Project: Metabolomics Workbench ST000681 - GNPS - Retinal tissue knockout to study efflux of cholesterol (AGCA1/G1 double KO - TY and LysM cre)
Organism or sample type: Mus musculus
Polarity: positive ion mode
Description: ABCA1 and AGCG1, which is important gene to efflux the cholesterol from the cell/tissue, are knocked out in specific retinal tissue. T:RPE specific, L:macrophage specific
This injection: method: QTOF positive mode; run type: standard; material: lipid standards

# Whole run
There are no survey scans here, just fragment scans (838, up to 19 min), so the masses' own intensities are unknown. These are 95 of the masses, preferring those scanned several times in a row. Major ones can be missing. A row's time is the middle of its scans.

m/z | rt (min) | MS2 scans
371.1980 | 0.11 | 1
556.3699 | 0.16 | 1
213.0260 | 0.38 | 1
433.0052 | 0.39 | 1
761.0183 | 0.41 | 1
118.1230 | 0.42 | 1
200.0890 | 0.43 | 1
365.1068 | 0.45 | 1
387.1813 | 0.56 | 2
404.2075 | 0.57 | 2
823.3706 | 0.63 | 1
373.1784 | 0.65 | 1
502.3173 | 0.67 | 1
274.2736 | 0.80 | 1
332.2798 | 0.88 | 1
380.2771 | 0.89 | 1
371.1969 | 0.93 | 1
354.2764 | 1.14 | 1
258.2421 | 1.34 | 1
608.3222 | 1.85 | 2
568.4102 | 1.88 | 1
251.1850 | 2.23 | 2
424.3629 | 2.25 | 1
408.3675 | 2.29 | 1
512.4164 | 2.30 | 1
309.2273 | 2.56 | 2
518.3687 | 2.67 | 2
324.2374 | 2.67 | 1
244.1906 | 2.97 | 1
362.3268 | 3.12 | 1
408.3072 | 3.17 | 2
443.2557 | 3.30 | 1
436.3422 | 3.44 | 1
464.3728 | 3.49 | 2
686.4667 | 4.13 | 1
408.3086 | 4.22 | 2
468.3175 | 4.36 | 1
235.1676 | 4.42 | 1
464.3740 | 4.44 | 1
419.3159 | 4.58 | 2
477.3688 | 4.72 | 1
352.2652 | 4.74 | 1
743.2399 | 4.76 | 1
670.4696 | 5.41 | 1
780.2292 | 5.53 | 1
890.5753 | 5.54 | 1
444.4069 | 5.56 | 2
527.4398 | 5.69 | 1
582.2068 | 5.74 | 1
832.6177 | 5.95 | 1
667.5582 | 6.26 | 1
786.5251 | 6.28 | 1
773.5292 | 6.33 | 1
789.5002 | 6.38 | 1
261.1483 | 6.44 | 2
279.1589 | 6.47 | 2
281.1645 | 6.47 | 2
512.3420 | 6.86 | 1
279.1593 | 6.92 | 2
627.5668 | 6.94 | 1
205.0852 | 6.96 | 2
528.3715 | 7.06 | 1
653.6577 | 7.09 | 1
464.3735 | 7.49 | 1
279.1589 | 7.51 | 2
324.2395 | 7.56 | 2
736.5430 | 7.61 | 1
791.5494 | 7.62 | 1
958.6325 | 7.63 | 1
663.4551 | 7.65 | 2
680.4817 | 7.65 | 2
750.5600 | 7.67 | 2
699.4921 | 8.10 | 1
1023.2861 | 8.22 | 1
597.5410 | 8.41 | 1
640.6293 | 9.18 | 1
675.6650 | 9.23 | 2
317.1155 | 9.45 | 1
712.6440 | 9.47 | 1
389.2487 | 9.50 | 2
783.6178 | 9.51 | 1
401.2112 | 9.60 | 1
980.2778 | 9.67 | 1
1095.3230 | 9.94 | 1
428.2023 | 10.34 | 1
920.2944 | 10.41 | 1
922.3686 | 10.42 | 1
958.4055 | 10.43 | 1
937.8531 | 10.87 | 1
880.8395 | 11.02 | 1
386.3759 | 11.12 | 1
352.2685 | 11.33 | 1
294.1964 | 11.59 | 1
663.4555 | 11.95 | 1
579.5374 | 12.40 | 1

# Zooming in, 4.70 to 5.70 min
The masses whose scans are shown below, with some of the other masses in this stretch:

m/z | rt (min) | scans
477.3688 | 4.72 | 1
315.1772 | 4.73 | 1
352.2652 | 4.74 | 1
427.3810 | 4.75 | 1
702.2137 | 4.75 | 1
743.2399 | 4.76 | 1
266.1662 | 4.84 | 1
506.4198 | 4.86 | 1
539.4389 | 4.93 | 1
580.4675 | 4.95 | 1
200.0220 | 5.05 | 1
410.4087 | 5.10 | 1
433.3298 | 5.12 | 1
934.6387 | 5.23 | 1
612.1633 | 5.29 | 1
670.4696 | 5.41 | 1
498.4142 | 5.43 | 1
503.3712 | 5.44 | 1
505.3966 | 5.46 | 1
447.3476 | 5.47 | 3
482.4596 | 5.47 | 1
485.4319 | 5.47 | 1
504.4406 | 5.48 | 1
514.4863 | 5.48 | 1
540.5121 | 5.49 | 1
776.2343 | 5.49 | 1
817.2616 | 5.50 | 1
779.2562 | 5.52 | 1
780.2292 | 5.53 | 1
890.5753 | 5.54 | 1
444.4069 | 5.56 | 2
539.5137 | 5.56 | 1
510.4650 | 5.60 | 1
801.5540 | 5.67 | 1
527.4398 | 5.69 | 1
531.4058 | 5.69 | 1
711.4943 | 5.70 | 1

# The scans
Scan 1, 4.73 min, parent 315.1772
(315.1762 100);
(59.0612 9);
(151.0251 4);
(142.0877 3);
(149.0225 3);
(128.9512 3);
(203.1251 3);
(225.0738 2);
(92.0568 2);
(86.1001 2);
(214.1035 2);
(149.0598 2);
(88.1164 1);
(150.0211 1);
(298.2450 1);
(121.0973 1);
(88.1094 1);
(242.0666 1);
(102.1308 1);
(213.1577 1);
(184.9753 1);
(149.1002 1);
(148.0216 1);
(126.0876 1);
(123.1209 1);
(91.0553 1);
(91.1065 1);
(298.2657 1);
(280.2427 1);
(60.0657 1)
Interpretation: Fragments with one fitting formula: 91.0553 C7H7+, 59.0612 C2H7N2+.

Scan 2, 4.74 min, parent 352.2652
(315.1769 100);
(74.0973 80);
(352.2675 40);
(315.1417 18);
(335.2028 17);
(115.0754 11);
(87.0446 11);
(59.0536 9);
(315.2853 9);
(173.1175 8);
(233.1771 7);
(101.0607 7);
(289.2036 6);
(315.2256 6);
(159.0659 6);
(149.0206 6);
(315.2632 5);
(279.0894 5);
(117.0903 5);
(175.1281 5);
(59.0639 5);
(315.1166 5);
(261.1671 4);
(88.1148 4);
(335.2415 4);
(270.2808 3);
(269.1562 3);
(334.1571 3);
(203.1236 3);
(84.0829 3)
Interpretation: Fragments with one fitting formula: 101.0607 C5H9O2+, 87.0446 C4H7O2+, 74.0973 C4H12N+.

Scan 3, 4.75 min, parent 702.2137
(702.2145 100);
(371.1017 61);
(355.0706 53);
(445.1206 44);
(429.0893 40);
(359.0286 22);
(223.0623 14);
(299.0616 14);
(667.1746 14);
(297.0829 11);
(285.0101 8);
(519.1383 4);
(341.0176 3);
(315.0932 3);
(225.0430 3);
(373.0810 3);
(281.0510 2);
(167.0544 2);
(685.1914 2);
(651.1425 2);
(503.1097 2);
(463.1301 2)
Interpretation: Reads as siloxane background ion.

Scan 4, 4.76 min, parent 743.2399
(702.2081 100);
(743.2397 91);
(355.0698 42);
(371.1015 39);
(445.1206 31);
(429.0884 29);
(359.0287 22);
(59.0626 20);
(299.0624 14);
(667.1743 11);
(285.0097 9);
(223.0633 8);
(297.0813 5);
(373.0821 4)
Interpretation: Reads as siloxane background ion.

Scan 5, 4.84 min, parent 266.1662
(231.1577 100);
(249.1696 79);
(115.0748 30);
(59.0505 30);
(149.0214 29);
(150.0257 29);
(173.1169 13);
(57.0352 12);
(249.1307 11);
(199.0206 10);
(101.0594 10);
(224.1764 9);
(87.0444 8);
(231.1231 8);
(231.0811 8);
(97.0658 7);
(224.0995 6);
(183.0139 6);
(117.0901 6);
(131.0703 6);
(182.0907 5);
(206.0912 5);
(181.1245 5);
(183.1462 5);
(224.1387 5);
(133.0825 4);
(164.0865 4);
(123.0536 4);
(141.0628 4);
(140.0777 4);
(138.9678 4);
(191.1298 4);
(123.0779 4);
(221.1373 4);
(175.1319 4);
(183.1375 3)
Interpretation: Unassigned.

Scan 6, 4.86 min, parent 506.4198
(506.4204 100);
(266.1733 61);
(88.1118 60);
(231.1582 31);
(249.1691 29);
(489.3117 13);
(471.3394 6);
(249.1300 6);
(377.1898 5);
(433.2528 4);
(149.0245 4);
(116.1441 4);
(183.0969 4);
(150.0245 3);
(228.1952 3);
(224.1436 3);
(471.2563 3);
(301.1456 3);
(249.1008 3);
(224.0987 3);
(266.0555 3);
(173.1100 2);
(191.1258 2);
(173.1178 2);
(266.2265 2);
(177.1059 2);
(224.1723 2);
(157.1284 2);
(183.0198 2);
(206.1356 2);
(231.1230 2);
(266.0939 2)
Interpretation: Fragments with one fitting formula: 116.1441 C7H18N+, 88.1118 C5H14N+.

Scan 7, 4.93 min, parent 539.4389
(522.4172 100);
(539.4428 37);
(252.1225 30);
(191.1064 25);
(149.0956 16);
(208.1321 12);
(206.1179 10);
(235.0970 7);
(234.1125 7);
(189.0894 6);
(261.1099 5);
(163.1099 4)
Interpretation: Tentative composition C31H59N2O5+.
Peaks:
  149.0956 C10H13O+
  189.0894 C12H13O2+
  191.1064 C12H15O2+
  206.1179 C12H16NO2+
  208.1321 C12H18NO2+
  234.1125 C13H16NO3+
  235.0970 C13H15O4+
  252.1225 C13H18NO4+
  261.1099 C15H17O4+
  522.4172 C31H56NO5+
  539.4428 C31H59N2O5+ (precursor)

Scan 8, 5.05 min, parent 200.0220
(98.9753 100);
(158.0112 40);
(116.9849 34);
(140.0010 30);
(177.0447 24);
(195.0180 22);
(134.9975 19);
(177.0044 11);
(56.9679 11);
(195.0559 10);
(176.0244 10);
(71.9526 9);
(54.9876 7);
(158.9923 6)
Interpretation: Reads as calcium adduct ion (CaC6H10NO4+).

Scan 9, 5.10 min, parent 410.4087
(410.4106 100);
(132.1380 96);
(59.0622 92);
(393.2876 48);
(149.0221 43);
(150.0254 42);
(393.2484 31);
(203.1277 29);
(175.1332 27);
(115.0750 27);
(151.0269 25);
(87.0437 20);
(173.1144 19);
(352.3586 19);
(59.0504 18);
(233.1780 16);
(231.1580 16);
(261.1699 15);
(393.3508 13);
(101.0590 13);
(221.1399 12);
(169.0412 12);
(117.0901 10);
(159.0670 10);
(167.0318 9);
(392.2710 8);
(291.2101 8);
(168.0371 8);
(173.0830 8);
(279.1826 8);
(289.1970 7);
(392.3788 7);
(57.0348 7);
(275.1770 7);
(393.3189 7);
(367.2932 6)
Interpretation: Fragments with one fitting formula: 132.1380 C7H18NO+, 87.0437 C4H7O2+.

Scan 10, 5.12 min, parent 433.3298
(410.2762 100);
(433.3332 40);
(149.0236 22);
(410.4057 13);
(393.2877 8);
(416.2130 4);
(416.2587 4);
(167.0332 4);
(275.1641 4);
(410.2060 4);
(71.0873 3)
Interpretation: Composition C27H45O4+; not identified further. This scan alone may not settle the call. Some main peaks are unassigned, so the spectrum may be mixed.

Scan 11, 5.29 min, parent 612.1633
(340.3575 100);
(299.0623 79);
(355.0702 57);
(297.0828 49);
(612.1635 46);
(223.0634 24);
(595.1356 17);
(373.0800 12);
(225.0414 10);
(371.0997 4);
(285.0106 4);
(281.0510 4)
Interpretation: Reads as siloxane background ion.

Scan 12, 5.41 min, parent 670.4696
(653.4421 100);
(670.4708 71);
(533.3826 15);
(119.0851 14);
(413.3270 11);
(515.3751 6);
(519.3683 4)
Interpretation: C40H64NO7+; most likely C40H60O7 as [M+NH4]+. No structure assigned.
Peaks:
  119.0851 C9H11+
  413.3270 C24H45O5+
  515.3751 C32H51O5+
  533.3826 C32H53O6+
  653.4421 C40H61O7+
  670.4708 C40H64NO7+ (precursor)

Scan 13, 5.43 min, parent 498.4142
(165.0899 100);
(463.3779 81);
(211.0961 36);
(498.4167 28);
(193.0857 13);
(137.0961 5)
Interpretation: C29H56NO5+; most likely C29H52O5 as [M+NH4]+. No structure assigned.
Peaks:
  137.0961 C9H13O+
  165.0899 C10H13O2+
  193.0857 C11H13O3+
  211.0961 C11H15O4+
  463.3779 C29H51O4+
  498.4167 C29H56NO5+ (precursor)

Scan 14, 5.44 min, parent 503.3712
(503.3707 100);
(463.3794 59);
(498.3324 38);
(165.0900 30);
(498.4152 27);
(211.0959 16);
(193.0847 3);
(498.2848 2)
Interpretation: Appears at about the same time as scan 13, and together they fit one molecule, C29H52O5, as [M+NH4]+ there and [M+Na]+ here. So this ion is probably C29H52NaO5+.
Peaks:
  165.0900 C10H13O2+
  193.0847 C11H13O3+
  211.0959 C11H15O4+
  463.3794 C29H51O4+
  503.3707 C29H52NaO5+ (precursor)

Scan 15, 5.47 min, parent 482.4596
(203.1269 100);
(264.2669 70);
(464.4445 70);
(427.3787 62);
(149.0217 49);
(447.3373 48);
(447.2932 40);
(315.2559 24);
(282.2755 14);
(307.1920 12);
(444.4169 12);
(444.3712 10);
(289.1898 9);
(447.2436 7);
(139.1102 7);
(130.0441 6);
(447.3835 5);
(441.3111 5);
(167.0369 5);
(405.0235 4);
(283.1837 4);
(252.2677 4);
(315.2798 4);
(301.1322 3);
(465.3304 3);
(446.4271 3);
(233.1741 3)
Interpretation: Fragments are those of a ceramide. Mass fits Cer 18:1;O2/12:0, C30H59NO3, as [M+H]+.
Peaks:
  139.1102 C9H15O+
  264.2669 C18H34N+
  464.4445 C30H58NO2+

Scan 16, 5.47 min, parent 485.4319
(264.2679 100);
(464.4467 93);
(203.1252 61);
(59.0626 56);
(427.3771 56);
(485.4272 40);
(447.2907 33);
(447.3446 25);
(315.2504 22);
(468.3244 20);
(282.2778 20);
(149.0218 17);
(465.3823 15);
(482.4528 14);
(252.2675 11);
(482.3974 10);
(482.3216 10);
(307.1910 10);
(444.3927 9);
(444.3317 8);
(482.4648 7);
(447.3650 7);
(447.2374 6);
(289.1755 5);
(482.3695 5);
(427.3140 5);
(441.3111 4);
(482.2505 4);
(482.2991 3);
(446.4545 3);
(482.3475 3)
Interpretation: Composition C28H57N2O4+; not identified further. Another ion of the same compound would help confirm this. Some main peaks are unassigned, so the spectrum may be mixed.

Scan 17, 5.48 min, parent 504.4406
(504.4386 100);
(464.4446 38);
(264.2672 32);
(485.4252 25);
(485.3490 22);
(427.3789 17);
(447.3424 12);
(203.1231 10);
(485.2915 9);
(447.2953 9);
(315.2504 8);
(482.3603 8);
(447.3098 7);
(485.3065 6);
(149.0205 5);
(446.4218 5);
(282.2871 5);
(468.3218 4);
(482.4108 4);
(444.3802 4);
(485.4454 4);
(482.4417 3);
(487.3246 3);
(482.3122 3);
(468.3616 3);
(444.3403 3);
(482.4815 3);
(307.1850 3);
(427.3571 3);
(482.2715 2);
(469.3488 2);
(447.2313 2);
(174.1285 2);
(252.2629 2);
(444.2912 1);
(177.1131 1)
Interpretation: Elutes with scan 15, and together they fit one molecule, C30H59NO3, as [M+H]+ there and [M+Na]+ here. Tentatively the lipid Cer 30:1;O2 (C30H59NO3, [M+Na]+).

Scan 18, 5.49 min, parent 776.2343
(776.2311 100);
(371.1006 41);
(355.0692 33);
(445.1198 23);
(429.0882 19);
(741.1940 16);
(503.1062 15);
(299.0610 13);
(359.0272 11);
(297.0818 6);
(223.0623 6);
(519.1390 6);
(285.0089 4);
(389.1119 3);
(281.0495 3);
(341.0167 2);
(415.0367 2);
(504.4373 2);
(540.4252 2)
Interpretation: Reads as siloxane background ion.

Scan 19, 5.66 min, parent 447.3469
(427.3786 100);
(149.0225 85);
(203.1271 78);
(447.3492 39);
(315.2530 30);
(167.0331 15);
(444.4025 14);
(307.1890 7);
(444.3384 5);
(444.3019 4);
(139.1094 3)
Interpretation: C28H47O4+; most likely C28H46O4 as [M+H]+. No structure assigned.
Candidates for C28H46O4 [M+H]+, with the chance of each:
  CC(CC(=O)OCC(C)(C)C)C1CCC2C3C(O)CC4CC(=O)CCC4(C)C3CCC12C 9%
  bis(2-propylheptyl) benzene-1,2-dicarboxylate, CCCCCC(CCC)COC(=O)c1ccccc1C(=O)OCC(CCC)CCCCC 5%
  Didecyl phthalate, CCCCCCCCCCOC(=O)c1ccccc1C(=O)OCCCCCCCCCC 4%
  something else 82%
Peaks:
  149.0225 C8H5O3+
  167.0331 C8H7O4+
  203.1271 C10H19O4+
  307.1890 C18H27O4+
  315.2530 C18H35O4+
  447.3492 C28H47O4+ (precursor)

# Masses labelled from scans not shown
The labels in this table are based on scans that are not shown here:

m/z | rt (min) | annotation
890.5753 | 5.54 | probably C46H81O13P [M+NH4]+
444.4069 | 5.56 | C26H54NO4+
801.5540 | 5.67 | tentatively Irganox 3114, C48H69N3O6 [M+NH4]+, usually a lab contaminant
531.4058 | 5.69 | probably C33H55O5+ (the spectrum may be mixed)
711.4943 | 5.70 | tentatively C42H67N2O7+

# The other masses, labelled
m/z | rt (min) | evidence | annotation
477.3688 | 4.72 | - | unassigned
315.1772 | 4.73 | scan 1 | unassigned
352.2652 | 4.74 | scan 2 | unassigned
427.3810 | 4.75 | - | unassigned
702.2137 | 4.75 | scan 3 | probably a siloxane background ion
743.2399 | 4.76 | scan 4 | probably a siloxane background ion
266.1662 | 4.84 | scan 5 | unassigned
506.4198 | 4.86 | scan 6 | unassigned
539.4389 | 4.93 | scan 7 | tentatively C31H59N2O5+
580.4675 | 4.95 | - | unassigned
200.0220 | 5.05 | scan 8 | probably a calcium adduct ion
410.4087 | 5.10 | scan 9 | unassigned
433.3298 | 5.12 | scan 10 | probably C27H45O4+ (the spectrum may be mixed)
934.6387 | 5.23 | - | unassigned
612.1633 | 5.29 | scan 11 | probably a siloxane background ion
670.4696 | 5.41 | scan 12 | probably C40H60O7 [M+NH4]+
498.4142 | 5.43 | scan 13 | probably C29H52O5 [M+NH4]+
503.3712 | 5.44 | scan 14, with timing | probably [M+Na]+ of the molecule that gives 498.4142 (C29H52O5)
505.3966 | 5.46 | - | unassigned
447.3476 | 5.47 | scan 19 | probably C28H46O4 [M+H]+
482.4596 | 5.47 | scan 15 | Cer 18:1;O2/12:0, C30H59NO3 [M+H]+
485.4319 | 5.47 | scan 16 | probably C28H57N2O4+ (the spectrum may be mixed)
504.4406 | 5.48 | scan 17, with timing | probably [M+Na]+ of the molecule that gives 482.4596 (Cer 18:1;O2/12:0)
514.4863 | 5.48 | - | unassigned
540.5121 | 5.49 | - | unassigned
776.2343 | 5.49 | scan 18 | probably a siloxane background ion
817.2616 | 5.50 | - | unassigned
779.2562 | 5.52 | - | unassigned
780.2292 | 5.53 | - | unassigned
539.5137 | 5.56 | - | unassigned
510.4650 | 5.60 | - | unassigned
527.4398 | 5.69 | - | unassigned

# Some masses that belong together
- At 5.43 min, 2 masses probably come from one molecule, C29H52O5: 498.4142 [M+NH4]+ and 503.3712 [M+Na]+.
- At 5.47 min, 2 masses probably come from one molecule, Cer 18:1;O2/12:0 (C30H59NO3): 482.4596 [M+H]+ and 504.4406 [M+Na]+.